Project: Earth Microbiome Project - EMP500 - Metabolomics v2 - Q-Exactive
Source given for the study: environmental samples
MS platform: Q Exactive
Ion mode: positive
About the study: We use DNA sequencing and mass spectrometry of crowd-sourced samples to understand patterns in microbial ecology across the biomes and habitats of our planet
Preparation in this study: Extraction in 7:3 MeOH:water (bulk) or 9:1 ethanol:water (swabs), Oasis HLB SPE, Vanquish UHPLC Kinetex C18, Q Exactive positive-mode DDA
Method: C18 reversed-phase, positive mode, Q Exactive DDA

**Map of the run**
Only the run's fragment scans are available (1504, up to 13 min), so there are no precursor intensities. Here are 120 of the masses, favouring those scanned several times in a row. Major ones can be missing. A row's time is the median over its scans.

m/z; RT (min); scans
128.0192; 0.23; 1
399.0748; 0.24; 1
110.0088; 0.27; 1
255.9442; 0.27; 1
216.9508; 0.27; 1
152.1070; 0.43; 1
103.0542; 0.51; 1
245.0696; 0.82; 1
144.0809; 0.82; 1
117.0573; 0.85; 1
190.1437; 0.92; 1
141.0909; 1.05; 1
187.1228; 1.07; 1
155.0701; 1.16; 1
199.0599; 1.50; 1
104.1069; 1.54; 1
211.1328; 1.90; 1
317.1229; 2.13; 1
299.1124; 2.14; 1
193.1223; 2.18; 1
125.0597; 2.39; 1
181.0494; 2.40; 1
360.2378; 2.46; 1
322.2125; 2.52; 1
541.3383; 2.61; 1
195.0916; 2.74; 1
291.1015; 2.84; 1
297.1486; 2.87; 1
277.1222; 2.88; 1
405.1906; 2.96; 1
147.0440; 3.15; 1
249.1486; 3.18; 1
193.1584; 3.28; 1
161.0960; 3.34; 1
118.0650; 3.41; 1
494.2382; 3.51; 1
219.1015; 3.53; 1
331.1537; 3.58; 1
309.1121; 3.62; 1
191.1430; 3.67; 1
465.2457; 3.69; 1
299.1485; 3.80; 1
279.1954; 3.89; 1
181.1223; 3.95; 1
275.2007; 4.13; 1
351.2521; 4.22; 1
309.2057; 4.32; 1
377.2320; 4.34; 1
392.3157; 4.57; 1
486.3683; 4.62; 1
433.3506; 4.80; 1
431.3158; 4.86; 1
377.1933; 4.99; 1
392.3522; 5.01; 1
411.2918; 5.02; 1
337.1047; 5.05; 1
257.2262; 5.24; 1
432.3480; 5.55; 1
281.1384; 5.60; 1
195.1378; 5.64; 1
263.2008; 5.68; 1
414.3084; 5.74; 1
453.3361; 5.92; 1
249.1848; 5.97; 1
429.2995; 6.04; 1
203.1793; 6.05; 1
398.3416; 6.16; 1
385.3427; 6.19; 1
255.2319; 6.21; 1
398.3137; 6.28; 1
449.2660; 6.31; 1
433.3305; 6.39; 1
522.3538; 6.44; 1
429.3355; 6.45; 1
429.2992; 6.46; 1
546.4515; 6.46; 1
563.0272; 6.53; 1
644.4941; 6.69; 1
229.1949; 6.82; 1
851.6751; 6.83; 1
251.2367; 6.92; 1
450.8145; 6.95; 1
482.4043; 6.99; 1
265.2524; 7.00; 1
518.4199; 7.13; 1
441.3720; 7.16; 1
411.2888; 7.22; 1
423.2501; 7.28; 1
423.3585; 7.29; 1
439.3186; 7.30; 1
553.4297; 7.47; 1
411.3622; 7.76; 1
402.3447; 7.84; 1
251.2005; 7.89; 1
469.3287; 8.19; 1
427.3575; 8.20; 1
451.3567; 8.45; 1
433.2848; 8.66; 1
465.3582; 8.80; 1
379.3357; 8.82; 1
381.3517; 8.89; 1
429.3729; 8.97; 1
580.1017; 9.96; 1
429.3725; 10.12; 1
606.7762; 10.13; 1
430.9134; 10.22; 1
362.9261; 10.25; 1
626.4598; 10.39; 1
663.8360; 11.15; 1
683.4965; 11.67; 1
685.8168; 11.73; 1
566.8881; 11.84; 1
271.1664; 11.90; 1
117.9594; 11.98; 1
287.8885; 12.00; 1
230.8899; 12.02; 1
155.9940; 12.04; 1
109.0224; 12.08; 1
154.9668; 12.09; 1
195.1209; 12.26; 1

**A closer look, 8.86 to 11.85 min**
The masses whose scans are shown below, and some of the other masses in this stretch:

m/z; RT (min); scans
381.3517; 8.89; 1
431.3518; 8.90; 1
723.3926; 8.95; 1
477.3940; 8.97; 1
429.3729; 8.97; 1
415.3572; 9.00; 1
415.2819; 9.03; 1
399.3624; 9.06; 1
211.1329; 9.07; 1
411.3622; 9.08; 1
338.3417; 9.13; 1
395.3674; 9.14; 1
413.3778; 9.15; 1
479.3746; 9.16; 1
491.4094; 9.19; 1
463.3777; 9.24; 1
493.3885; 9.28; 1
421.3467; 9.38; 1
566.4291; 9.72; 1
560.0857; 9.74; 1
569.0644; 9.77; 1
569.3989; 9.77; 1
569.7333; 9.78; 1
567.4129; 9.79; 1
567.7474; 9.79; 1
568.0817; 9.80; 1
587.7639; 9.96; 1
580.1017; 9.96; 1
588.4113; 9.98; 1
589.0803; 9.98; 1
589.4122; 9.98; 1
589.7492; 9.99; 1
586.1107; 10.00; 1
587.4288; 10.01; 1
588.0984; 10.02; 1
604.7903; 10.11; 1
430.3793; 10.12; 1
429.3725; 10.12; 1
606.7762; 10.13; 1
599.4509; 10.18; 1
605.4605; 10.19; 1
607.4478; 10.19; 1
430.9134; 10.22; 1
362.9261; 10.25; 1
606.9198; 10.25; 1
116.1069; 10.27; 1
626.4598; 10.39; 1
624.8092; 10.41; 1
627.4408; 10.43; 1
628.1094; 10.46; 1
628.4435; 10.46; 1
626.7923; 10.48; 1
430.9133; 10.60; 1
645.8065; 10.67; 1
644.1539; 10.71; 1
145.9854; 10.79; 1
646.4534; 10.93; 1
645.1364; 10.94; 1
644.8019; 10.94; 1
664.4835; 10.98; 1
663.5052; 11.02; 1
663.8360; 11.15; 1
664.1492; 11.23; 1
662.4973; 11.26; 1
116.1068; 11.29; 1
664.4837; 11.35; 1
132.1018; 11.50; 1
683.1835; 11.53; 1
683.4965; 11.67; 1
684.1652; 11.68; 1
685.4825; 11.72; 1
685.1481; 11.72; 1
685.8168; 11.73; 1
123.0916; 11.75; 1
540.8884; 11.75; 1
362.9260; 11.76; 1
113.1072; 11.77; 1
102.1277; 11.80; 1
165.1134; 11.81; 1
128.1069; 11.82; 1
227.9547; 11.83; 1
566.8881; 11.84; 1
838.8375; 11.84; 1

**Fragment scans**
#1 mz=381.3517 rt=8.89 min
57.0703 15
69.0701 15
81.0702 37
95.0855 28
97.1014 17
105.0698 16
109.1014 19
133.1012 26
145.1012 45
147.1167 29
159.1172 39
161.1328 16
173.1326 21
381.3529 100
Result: Ion formula C28H45+; adduct and structure open. Estimated probability 0.97. Class: Steroids and steroid derivatives.
Peak assignments: m/z 381.3529 C28H45+ (precursor); m/z 173.1326 C13H17+; m/z 161.1328 C12H17+; m/z 159.1172 C12H15+; m/z 147.1167 C11H15+; m/z 145.1012 C11H13+; m/z 109.1014 C8H13+; m/z 105.0698 C8H9+; m/z 97.1014 C7H13+; m/z 95.0855 C7H11+; m/z 81.0702 C6H9+; m/z 69.0701 C5H9+; m/z 57.0703 C4H9+

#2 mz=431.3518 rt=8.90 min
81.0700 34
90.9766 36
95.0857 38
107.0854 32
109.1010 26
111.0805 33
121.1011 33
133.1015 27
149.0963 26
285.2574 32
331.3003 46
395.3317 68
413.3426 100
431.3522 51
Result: Ion formula C28H47O3+; adduct and structure open. Estimated probability 1.00. Class: Steroids and steroid derivatives.
Peak assignments: m/z 431.3522 C28H47O3+ (precursor); m/z 413.3426 C28H45O2+; m/z 395.3317 C28H43O+; m/z 331.3003 C23H39O+; m/z 285.2574 C21H33+; m/z 149.0963 C10H13O+; m/z 111.0805 C7H11O+; m/z 109.1010 C8H13+; m/z 107.0854 C8H11+; m/z 95.0857 C7H11+; m/z 81.0700 C6H9+

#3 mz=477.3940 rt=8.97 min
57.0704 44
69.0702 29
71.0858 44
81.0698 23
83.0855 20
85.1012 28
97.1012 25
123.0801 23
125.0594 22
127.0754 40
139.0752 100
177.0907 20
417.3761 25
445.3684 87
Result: Ion formula C30H53O4+; adduct and structure open. Estimated probability 0.98.
Peak assignments: m/z 445.3684 C29H49O3+; m/z 177.0907 C11H13O2+; m/z 139.0752 C8H11O2+; m/z 127.0754 C7H11O2+; m/z 125.0594 C7H9O2+; m/z 123.0801 C8H11O+; m/z 97.1012 C7H13+; m/z 85.1012 C6H13+; m/z 83.0855 C6H11+; m/z 81.0698 C6H9+; m/z 71.0858 C5H11+; m/z 69.0702 C5H9+; m/z 57.0704 C4H9+

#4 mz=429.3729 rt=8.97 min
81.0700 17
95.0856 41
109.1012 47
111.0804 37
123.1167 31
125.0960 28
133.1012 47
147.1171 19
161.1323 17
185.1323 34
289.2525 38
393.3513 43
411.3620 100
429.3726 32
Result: C29H49O2+; most likely C29H48O2 as [M+H]+. No structure assigned. Estimated probability 0.91. Class: Steroids and steroid derivatives.
Peak assignments: m/z 429.3726 C29H49O2+ (precursor); m/z 411.3620 C29H47O+; m/z 393.3513 C29H45+; m/z 289.2525 C20H33O+; m/z 185.1323 C14H17+; m/z 161.1323 C12H17+; m/z 147.1171 C11H15+; m/z 125.0960 C8H13O+; m/z 123.1167 C9H15+; m/z 111.0804 C7H11O+; m/z 109.1012 C8H13+; m/z 95.0856 C7H11+; m/z 81.0700 C6H9+

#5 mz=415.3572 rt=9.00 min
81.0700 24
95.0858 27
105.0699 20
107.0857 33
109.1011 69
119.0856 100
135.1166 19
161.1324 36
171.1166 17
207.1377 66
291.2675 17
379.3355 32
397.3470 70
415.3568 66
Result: Ion formula C28H47O2+; adduct and structure open. Estimated probability 0.97.
Peak assignments: m/z 415.3568 C28H47O2+ (precursor); m/z 397.3470 C28H45O+; m/z 379.3355 C28H43+; m/z 291.2675 C20H35O+; m/z 207.1377 C13H19O2+; m/z 171.1166 C13H15+; m/z 161.1324 C12H17+; m/z 135.1166 C10H15+; m/z 119.0856 C9H11+; m/z 109.1011 C8H13+; m/z 107.0857 C8H11+; m/z 105.0699 C8H9+; m/z 95.0858 C7H11+; m/z 81.0700 C6H9+
Candidates for C28H46O2 [M+H]+, with the chance of each: CC(C)CCCC(C)C1CCC2C3C(C=O)C=C4CC(O)CCC4(C)C3CCC12C: 5%; C=C1C(=CC=C2CCCC3(C)C2CCC3C(C)CCCC(C)(C)O)CC(C)CC1O: 5%; CC(C)CCCC(C)C1CCC2C3C(=O)CC4(C)CC(=O)CCC4(C)C3CCC12C: 5%; 4alpha-formyl-5alpha-cholest-8-en-3beta-ol, CC(C)CCCC(C)C1CCC2C3=C(CCC21C)C1(C)CCC(O)C(C=O)C1CC3: 4%; something else: 81%

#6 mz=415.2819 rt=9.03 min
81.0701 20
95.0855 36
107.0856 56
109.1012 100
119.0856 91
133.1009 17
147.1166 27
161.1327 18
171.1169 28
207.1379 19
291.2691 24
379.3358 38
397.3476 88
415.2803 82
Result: C24H40NaO4+; most likely C24H40O4 as [M+Na]+. No structure assigned. Estimated probability 0.94.
Peak assignments: m/z 415.2803 C24H40NaO4+ (precursor); m/z 207.1379 C13H19O2+; m/z 171.1169 C13H15+; m/z 161.1327 C12H17+; m/z 147.1166 C11H15+; m/z 119.0856 C9H11+; m/z 109.1012 C8H13+; m/z 107.0856 C8H11+; m/z 95.0855 C7H11+; m/z 81.0701 C6H9+

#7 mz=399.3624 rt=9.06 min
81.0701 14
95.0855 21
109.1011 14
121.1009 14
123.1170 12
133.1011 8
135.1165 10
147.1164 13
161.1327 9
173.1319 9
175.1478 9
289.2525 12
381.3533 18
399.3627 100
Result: Ion formula C28H47O+; adduct and structure open. Estimated probability 1.00. Class: Steroids and steroid derivatives.
Peak assignments: m/z 399.3627 C28H47O+ (precursor); m/z 289.2525 C20H33O+; m/z 175.1478 C13H19+; m/z 173.1319 C13H17+; m/z 161.1327 C12H17+; m/z 147.1164 C11H15+; m/z 135.1165 C10H15+; m/z 123.1170 C9H15+; m/z 109.1011 C8H13+; m/z 95.0855 C7H11+; m/z 81.0701 C6H9+

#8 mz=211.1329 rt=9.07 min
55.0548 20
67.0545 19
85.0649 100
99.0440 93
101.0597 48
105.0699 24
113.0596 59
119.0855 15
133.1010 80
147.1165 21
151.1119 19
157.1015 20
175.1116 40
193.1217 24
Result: Ion formula C12H19O3+; adduct and structure open. Estimated probability 1.00.
Peak assignments: m/z 193.1217 C12H17O2+; m/z 175.1116 C12H15O+; m/z 157.1015 C12H13+; m/z 151.1119 C10H15O+; m/z 147.1165 C11H15+; m/z 119.0855 C9H11+; m/z 113.0596 C6H9O2+; m/z 105.0699 C8H9+; m/z 101.0597 C5H9O2+; m/z 99.0440 C5H7O2+; m/z 85.0649 C5H9O+; m/z 67.0545 C5H7+; m/z 55.0548 C4H7+

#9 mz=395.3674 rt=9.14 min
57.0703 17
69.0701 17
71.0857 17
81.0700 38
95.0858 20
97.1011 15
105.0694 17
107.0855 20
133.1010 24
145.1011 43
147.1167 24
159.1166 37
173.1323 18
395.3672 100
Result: Ion formula C29H47+; adduct and structure open. Estimated probability 0.99. Class: Steroids and steroid derivatives.
Peak assignments: m/z 395.3672 C29H47+ (precursor); m/z 173.1323 C13H17+; m/z 159.1166 C12H15+; m/z 147.1167 C11H15+; m/z 145.1011 C11H13+; m/z 107.0855 C8H11+; m/z 105.0694 C8H9+; m/z 97.1011 C7H13+; m/z 95.0858 C7H11+; m/z 81.0700 C6H9+; m/z 71.0857 C5H11+; m/z 69.0701 C5H9+; m/z 57.0703 C4H9+

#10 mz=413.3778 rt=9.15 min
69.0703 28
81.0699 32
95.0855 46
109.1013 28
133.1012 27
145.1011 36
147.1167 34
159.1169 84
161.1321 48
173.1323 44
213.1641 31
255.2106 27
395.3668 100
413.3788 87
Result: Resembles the [M+H-H2O]+ spectrum of 7alpha-Hydroxycholesterol (CC(C)CCCC(C)C1CCC2C3C(O)C=C4CC(O)CCC4(C)C3CCC12C, m/z 385.3465); the precursor differs by +C2H4. Ion formula C29H49O+.
Peak assignments: m/z 413.3788 C29H49O+ (precursor); m/z 395.3668 C29H47+; m/z 255.2106 C19H27+; m/z 213.1641 C16H21+; m/z 173.1323 C13H17+; m/z 161.1321 C12H17+; m/z 159.1169 C12H15+; m/z 147.1167 C11H15+; m/z 145.1011 C11H13+; m/z 109.1013 C8H13+; m/z 95.0855 C7H11+; m/z 81.0699 C6H9+; m/z 69.0703 C5H9+

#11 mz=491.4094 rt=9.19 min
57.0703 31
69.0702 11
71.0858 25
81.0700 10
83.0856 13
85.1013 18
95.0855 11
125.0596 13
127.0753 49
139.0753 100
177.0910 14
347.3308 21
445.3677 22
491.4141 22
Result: Ion formula C31H55O4+; adduct and structure open. Estimated probability 0.96.
Peak assignments: m/z 491.4141 C31H55O4+ (precursor); m/z 445.3677 C29H49O3+; m/z 347.3308 C24H43O+; m/z 177.0910 C11H13O2+; m/z 139.0753 C8H11O2+; m/z 127.0753 C7H11O2+; m/z 125.0596 C7H9O2+; m/z 95.0855 C7H11+; m/z 85.1013 C6H13+; m/z 83.0856 C6H11+; m/z 81.0700 C6H9+; m/z 71.0858 C5H11+; m/z 69.0702 C5H9+; m/z 57.0703 C4H9+

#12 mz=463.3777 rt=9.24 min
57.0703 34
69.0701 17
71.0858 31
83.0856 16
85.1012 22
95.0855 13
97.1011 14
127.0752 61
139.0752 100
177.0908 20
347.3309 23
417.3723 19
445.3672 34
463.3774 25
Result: Ion formula C29H51O4+; adduct and structure open. Estimated probability 0.98.
Peak assignments: m/z 463.3774 C29H51O4+ (precursor); m/z 445.3672 C29H49O3+; m/z 417.3723 C28H49O2+; m/z 347.3309 C24H43O+; m/z 177.0908 C11H13O2+; m/z 139.0752 C8H11O2+; m/z 127.0752 C7H11O2+; m/z 97.1011 C7H13+; m/z 95.0855 C7H11+; m/z 85.1012 C6H13+; m/z 83.0856 C6H11+; m/z 71.0858 C5H11+; m/z 69.0701 C5H9+; m/z 57.0703 C4H9+

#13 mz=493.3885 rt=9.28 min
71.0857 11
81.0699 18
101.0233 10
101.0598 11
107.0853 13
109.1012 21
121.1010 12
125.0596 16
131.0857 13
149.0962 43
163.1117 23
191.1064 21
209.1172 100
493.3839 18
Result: Best ion formula, uncertain: C30H53O5+. This ion alone may not settle the call. Estimated probability 0.68.
Peak assignments: m/z 493.3839 C30H53O5+ (precursor); m/z 209.1172 C12H17O3+; m/z 191.1064 C12H15O2+; m/z 163.1117 C11H15O+; m/z 149.0962 C10H13O+; m/z 131.0857 C10H11+; m/z 125.0596 C7H9O2+; m/z 109.1012 C8H13+; m/z 107.0853 C8H11+; m/z 101.0598 C5H9O2+; m/z 101.0233 C4H5O3+; m/z 81.0699 C6H9+; m/z 71.0857 C5H11+

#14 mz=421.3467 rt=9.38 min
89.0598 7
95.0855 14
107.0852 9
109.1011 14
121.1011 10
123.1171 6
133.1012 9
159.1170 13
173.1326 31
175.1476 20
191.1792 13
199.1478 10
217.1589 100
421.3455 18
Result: Ion formula C30H45O+; adduct and structure open. Estimated probability 0.98.
Peak assignments: m/z 421.3455 C30H45O+ (precursor); m/z 217.1589 C15H21O+; m/z 199.1478 C15H19+; m/z 191.1792 C14H23+; m/z 175.1476 C13H19+; m/z 173.1326 C13H17+; m/z 159.1170 C12H15+; m/z 123.1171 C9H15+; m/z 109.1011 C8H13+; m/z 107.0852 C8H11+; m/z 95.0855 C7H11+

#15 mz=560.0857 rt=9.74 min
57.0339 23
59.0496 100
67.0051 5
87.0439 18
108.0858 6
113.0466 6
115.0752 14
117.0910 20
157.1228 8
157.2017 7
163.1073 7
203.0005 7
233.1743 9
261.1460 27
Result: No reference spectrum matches. Formula: undetermined. By mass alone: 163.1073 C6H15N2O3+, 117.0910 C6H13O2+, 115.0752 C6H11O2+, 87.0439 C4H7O2+, 59.0496 C3H7O+, 57.0339 C3H5O+.

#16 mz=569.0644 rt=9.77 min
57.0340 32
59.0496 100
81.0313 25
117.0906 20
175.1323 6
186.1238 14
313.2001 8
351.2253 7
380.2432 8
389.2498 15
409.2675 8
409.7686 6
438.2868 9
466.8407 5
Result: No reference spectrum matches. Formula: undetermined. By mass alone: 117.0906 C6H13O2+, 59.0496 C3H7O+, 57.0340 C3H5O+.

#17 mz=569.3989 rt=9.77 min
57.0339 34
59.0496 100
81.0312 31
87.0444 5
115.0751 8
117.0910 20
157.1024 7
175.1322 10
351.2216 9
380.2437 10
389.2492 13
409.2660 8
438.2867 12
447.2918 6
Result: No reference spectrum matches. Formula: undetermined. By mass alone: 117.0910 C6H13O2+, 115.0751 C6H11O2+, 87.0444 C4H7O2+, 59.0496 C3H7O+, 57.0339 C3H5O+.

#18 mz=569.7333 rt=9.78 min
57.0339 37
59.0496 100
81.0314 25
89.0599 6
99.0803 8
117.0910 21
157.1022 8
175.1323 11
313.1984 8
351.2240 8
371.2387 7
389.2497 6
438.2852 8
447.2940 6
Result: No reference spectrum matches. Formula: undetermined. By mass alone: 117.0910 C6H13O2+, 99.0803 C6H11O+, 89.0599 C4H9O2+, 59.0496 C3H7O+, 57.0339 C3H5O+.

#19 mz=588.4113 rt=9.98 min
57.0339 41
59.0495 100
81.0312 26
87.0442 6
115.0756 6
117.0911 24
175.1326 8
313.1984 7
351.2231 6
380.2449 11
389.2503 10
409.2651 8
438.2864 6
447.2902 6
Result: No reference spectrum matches. Formula: undetermined. By mass alone: 117.0911 C6H13O2+, 115.0756 C6H11O2+, 87.0442 C4H7O2+, 59.0495 C3H7O+, 57.0339 C3H5O+.

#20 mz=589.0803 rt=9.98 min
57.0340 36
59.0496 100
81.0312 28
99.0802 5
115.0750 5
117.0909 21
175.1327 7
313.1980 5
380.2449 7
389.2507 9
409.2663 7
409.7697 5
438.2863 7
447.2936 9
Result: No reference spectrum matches. Formula candidates: C24H22NaO16+, score 0.49. By mass alone: 117.0909 C6H13O2+, 115.0750 C6H11O2+, 59.0496 C3H7O+, 57.0340 C3H5O+.

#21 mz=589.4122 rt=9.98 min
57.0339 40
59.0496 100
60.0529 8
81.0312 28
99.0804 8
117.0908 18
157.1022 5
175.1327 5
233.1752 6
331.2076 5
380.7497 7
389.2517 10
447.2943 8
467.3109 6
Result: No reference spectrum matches. Formula: undetermined. By mass alone: 117.0908 C6H13O2+, 99.0804 C6H11O+, 59.0496 C3H7O+, 57.0339 C3H5O+.

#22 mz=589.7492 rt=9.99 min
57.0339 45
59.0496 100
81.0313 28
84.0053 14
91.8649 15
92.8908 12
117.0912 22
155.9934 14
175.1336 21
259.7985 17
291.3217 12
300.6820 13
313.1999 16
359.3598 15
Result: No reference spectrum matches. Formula: undetermined. By mass alone: 117.0912 C6H13O2+, 59.0496 C3H7O+, 57.0339 C3H5O+.

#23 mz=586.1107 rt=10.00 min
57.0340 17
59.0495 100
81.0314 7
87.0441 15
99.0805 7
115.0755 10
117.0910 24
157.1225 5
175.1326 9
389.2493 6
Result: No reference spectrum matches. Formula candidates: C16H28NO22+, score 0.28; C32H21NNaO9+, score 0.10. By mass alone: 157.1225 C9H17O2+, 117.0910 C6H13O2+, 115.0755 C6H11O2+, 99.0805 C6H11O+, 87.0441 C4H7O2+, 59.0495 C3H7O+, 57.0340 C3H5O+.

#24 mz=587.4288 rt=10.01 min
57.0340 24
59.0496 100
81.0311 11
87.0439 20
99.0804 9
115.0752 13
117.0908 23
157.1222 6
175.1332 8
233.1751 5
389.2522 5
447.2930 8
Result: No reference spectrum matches. Formula candidates: C36H59O6+, score 0.24. By mass alone: 157.1222 C9H17O2+, 117.0908 C6H13O2+, 115.0752 C6H11O2+, 99.0804 C6H11O+, 87.0439 C4H7O2+, 59.0496 C3H7O+, 57.0340 C3H5O+.

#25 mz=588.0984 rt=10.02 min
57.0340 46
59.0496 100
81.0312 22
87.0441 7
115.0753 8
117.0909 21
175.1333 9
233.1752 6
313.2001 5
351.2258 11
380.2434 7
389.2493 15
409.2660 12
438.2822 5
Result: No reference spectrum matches. Formula: undetermined. By mass alone: 117.0909 C6H13O2+, 115.0753 C6H11O2+, 87.0441 C4H7O2+, 59.0496 C3H7O+, 57.0340 C3H5O+.

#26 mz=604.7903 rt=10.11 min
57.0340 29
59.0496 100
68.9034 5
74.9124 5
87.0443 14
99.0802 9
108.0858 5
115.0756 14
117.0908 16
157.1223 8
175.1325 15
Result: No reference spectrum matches. Formula: undetermined. By mass alone: 157.1223 C9H17O2+, 117.0908 C6H13O2+, 115.0756 C6H11O2+, 99.0802 C6H11O+, 87.0443 C4H7O2+, 59.0496 C3H7O+, 57.0340 C3H5O+.

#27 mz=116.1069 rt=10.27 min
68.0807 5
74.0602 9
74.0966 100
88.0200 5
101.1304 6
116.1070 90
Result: Ion formula C6H14NO+; adduct and structure open. Estimated probability 1.00. Class: Carboxylic acids and derivatives.
Peak assignments: m/z 116.1070 C6H14NO+ (precursor); m/z 74.0966 C4H12N+; m/z 74.0602 C3H8NO+

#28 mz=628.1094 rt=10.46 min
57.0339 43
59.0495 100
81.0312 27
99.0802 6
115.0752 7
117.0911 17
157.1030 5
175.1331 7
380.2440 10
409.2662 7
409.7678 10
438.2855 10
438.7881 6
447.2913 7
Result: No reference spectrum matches. Formula candidates: C16H32NNaO21P+, score 0.27. By mass alone: 117.0911 C6H13O2+, 115.0752 C6H11O2+, 99.0802 C6H11O+, 59.0495 C3H7O+, 57.0339 C3H5O+.

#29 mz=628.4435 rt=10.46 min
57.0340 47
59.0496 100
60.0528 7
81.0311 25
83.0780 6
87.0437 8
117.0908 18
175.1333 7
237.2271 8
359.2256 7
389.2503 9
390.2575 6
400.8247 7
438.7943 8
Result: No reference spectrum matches. Formula: undetermined. By mass alone: 117.0908 C6H13O2+, 87.0437 C4H7O2+, 59.0496 C3H7O+.

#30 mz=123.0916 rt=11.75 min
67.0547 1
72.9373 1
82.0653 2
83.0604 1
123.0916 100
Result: Ion formula C7H11N2+; adduct and structure open. Estimated probability 0.99.
Peak assignments: m/z 123.0916 C7H11N2+ (precursor); m/z 83.0604 C4H7N2+; m/z 82.0653 C5H8N+; m/z 67.0547 C5H7+

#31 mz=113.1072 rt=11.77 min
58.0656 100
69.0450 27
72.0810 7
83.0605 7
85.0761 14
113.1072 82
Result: C6H13N2+; most likely C6H12N2 as [M+H]+. No structure assigned. Estimated probability 0.81. Class: Organonitrogen compounds.
Peak assignments: m/z 113.1072 C6H13N2+ (precursor); m/z 85.0761 C4H9N2+; m/z 83.0605 C4H7N2+; m/z 72.0810 C4H10N+; m/z 69.0450 C3H5N2+; m/z 58.0656 C3H8N+
Candidates for C6H13N2 [M]+, with the chance of each: cyanomethyl-ethyl-dimethylazanium, CC[N+](C)(C)CC#N: 15%; something else: 85%

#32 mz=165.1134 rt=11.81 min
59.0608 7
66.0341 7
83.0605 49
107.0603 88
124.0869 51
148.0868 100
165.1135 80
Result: Ion formula C8H13N4+; adduct and structure open. Estimated probability 1.00.
Peak assignments: m/z 165.1135 C8H13N4+ (precursor); m/z 148.0868 C8H10N3+; m/z 124.0869 C6H10N3+; m/z 107.0603 C6H7N2+; m/z 83.0605 C4H7N2+; m/z 66.0341 C4H4N+; m/z 59.0608 C2H7N2+

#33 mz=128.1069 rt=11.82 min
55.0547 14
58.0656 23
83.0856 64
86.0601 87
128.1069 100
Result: Ion formula C7H14NO+; adduct and structure open. Estimated probability 1.00.
Peak assignments: m/z 128.1069 C7H14NO+ (precursor); m/z 86.0601 C4H8NO+; m/z 83.0856 C6H11+; m/z 58.0656 C3H8N+; m/z 55.0547 C4H7+

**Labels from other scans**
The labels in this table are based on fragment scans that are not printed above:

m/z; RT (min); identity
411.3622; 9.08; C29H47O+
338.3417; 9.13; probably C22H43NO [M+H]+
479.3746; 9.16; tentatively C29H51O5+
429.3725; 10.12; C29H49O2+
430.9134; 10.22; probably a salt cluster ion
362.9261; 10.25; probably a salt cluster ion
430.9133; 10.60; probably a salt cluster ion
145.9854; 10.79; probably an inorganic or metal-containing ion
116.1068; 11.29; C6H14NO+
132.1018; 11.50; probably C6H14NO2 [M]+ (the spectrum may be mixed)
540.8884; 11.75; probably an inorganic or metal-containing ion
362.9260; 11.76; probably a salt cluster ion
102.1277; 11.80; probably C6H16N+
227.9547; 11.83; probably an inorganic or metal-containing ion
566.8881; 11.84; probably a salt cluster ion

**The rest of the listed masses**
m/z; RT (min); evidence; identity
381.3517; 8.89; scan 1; C28H45+
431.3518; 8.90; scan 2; C28H47O3+
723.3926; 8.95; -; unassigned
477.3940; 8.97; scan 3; C30H53O4+
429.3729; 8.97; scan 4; probably C29H48O2 [M+H]+
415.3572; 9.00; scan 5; C28H47O2+
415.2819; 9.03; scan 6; probably C24H40O4 [M+Na]+
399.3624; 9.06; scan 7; C28H47O+
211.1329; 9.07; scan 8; C12H19O3+
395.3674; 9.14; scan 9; C29H47+
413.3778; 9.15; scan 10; C29H49O+
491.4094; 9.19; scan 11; C31H55O4+
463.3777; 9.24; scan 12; C29H51O4+
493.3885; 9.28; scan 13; tentatively C30H53O5+
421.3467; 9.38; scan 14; C30H45O+
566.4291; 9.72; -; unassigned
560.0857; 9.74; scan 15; unassigned
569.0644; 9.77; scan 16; unassigned
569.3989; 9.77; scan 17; unassigned
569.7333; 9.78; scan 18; unassigned
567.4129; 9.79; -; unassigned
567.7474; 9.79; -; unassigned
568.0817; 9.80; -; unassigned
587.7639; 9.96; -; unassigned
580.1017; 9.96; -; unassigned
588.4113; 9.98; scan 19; unassigned
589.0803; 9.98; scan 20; unassigned
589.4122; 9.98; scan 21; unassigned
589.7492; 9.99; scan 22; unassigned
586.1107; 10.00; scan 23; unassigned
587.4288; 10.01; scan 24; unassigned
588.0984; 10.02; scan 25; unassigned
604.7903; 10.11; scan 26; unassigned
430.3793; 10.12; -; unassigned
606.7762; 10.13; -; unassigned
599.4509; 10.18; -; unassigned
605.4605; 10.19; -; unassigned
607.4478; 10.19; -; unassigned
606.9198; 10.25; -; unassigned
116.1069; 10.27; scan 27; C6H14NO+
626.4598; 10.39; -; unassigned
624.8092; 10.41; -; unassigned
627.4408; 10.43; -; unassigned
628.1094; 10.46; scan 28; unassigned
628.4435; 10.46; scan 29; unassigned
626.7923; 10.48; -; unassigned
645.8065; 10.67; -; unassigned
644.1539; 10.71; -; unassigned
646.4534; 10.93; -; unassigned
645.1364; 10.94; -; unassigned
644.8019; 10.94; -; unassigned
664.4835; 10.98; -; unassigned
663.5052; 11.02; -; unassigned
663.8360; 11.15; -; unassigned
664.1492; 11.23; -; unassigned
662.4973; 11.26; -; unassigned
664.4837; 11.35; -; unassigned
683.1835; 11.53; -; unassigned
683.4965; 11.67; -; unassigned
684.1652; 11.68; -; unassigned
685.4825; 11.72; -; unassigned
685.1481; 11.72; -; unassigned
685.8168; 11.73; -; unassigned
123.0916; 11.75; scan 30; C7H11N2+
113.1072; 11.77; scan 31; probably C6H12N2 [M+H]+
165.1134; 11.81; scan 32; C8H13N4+
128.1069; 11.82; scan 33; C7H14NO+
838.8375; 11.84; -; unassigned